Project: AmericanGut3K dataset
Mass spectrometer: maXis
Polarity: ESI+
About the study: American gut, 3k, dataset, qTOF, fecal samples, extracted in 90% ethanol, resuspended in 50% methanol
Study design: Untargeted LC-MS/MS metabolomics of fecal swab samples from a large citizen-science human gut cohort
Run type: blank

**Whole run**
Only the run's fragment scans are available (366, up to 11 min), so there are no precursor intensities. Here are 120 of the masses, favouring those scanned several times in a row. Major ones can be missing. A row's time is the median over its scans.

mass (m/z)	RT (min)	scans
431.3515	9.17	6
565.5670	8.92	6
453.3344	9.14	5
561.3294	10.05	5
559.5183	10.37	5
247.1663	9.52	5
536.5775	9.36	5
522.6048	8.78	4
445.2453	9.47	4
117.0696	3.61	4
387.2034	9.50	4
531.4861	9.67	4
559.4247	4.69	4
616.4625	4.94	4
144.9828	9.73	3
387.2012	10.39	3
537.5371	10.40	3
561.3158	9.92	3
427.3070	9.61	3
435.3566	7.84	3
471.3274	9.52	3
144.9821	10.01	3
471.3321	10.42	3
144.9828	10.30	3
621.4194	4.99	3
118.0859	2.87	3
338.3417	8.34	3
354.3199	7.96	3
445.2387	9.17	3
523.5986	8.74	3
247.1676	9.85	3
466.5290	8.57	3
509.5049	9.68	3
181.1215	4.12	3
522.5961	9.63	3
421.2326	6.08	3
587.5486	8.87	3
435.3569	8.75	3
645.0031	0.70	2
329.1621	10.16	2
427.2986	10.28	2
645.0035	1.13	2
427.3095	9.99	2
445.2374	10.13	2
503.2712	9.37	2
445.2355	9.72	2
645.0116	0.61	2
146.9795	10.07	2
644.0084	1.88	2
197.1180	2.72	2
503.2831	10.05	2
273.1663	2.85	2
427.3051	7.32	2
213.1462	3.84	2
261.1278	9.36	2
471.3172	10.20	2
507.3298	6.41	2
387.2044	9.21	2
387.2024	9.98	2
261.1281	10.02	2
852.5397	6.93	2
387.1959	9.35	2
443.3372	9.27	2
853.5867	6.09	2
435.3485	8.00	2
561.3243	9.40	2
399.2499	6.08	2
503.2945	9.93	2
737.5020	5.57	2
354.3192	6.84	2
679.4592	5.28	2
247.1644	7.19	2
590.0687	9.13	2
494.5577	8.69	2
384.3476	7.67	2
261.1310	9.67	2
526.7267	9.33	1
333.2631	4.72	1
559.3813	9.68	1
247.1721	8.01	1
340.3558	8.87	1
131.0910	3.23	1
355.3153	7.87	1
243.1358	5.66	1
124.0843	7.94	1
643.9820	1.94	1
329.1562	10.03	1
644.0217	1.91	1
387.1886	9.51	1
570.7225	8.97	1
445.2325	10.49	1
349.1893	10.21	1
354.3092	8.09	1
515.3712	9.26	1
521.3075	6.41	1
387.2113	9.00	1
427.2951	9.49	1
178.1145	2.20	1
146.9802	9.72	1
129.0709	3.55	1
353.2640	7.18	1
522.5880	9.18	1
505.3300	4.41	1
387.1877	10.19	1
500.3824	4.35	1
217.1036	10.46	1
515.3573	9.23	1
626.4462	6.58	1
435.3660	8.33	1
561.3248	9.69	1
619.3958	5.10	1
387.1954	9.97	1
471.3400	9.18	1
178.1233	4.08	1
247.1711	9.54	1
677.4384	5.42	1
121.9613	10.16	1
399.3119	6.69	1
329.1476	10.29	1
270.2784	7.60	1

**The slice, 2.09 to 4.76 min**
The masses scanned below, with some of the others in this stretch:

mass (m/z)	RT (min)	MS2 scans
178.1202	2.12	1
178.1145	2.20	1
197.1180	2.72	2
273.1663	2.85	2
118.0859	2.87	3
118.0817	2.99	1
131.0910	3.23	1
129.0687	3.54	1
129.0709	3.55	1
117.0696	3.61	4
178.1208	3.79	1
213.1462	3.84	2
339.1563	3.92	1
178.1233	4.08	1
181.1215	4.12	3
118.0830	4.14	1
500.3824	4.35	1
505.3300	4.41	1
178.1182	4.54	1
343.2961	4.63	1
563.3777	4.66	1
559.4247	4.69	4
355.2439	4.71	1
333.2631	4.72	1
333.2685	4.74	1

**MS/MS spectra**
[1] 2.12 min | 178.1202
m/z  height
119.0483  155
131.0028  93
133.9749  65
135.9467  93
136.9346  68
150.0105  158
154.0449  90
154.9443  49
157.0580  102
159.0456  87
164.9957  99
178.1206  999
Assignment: Best ion formula, uncertain: C9H17NNaO+. A better scan would help confirm this.

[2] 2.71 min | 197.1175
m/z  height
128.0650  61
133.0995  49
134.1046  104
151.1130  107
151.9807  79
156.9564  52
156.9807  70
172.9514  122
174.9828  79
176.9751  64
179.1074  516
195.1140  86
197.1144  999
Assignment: Neutral losses: H2O to 179.1074. Formula candidates: C11H17O3+, score 0.64. The first would be C11H16O3 as [M+H]+.

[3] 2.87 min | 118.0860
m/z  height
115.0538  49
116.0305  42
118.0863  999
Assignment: Composition C5H12NO2+; not identified further. A better scan would help confirm this.

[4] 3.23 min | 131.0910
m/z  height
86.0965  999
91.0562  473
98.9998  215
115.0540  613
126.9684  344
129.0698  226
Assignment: Unassigned.

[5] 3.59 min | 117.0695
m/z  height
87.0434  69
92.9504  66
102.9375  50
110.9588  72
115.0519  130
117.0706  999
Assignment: Best ion formula, uncertain: C9H9+.

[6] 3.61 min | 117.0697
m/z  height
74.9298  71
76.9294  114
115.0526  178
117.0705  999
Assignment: Composition C9H9+; not identified further. A better scan would help confirm this.

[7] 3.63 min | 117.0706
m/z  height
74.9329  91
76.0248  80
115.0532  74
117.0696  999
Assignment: Composition C9H9+; not identified further. A better scan would help confirm this.

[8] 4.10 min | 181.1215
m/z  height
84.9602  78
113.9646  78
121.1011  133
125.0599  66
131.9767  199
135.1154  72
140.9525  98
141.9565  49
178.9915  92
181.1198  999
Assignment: Neutral losses: CH2O2 to 135.1154, C4H8 to 125.0599, C2H4O2 to 121.1011. Small ions: 125.0599 C7H9O2+, 121.1011 C9H13+.

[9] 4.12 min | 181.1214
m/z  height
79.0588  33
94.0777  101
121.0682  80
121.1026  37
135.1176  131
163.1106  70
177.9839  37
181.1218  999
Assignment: Composition C11H17O2+; not identified further. A better scan would help confirm this.

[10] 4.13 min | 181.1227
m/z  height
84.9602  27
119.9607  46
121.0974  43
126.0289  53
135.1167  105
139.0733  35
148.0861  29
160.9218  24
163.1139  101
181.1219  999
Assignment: Tentatively Dihydroactinidiolide, CC1(C)CCCC2(C)OC(=O)C=C12 (C11H16O2, [M+H]+).

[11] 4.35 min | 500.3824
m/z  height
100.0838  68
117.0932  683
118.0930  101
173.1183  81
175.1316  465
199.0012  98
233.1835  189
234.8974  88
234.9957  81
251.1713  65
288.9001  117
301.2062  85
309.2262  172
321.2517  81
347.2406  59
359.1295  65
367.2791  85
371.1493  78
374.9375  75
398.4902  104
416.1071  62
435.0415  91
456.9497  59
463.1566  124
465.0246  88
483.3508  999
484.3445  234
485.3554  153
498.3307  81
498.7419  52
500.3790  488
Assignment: Best ion formula, uncertain: C24H54NO9+. A better scan would help confirm this.
Fragment ions: 500.3790: precursor; 484.3445: C23H50NO9+ (loss of CH4); 483.3508: C24H51O9+ (loss of NH3); 309.2262: C15H33O6+ (loss of C9H21NO3); 175.1316: C9H19O3+

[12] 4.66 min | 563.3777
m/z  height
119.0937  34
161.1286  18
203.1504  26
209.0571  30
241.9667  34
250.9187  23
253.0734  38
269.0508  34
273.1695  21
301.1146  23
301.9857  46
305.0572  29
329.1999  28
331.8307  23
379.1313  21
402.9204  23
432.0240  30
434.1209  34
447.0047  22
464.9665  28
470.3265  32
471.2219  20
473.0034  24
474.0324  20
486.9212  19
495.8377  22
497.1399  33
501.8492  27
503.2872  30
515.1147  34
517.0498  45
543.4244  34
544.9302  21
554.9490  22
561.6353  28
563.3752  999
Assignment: Best ion formula, uncertain: C27H56NaO10+. Another ion of the same compound would help confirm this.

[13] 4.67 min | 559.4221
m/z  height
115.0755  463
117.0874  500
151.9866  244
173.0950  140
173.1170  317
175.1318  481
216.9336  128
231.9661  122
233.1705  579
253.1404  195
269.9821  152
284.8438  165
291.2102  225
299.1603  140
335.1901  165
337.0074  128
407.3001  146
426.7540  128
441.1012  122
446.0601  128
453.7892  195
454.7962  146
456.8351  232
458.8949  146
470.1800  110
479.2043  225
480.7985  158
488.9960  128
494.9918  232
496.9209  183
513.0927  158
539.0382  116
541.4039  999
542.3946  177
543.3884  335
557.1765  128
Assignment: Neutral losses: NH3 to 542.3946. Small ions: 115.0755 C6H11O2+.

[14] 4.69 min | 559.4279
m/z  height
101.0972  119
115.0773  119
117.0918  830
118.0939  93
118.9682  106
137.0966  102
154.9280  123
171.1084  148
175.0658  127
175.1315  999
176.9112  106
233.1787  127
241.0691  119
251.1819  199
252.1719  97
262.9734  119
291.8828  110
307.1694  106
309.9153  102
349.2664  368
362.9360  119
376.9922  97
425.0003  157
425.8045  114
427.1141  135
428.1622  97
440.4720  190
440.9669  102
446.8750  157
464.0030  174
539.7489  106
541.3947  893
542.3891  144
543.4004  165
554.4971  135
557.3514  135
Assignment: Small ions: 137.0966 C9H13O+, 117.0918 C6H13O2+.

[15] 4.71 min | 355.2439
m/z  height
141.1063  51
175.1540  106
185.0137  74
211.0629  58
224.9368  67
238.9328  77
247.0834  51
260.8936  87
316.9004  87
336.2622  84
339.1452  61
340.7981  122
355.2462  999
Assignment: Best ion formula, uncertain: C18H36NaO5+. Another ion of the same compound would help confirm this.

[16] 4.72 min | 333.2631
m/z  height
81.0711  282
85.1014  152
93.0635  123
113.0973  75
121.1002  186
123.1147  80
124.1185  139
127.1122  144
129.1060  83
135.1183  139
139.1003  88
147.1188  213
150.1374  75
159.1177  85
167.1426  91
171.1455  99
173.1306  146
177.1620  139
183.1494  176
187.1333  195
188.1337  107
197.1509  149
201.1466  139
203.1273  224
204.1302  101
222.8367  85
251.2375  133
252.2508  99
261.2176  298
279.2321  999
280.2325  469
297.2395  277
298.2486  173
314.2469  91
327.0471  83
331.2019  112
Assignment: Best ion formula, uncertain: C18H37O5+. A better scan would help confirm this.

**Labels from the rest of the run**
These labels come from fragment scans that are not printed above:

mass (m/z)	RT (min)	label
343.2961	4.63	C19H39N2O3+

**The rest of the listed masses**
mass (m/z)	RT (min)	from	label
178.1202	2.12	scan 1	tentatively C9H17NNaO+
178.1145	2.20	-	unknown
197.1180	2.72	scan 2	unknown
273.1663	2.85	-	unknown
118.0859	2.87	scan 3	probably C5H12NO2+
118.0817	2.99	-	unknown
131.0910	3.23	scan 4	unknown
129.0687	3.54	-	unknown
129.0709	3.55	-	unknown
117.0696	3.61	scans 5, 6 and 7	tentatively C9H9+
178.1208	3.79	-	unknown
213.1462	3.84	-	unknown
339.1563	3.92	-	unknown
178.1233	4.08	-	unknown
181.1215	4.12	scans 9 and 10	tentatively Dihydroactinidiolide, C11H16O2 [M+H]+
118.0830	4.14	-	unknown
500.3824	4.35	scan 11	tentatively C24H54NO9+
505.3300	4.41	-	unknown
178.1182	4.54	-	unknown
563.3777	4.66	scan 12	tentatively C27H56NaO10+
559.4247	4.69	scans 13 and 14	unknown
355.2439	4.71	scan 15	tentatively C18H36NaO5+
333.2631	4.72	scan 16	tentatively C18H37O5+
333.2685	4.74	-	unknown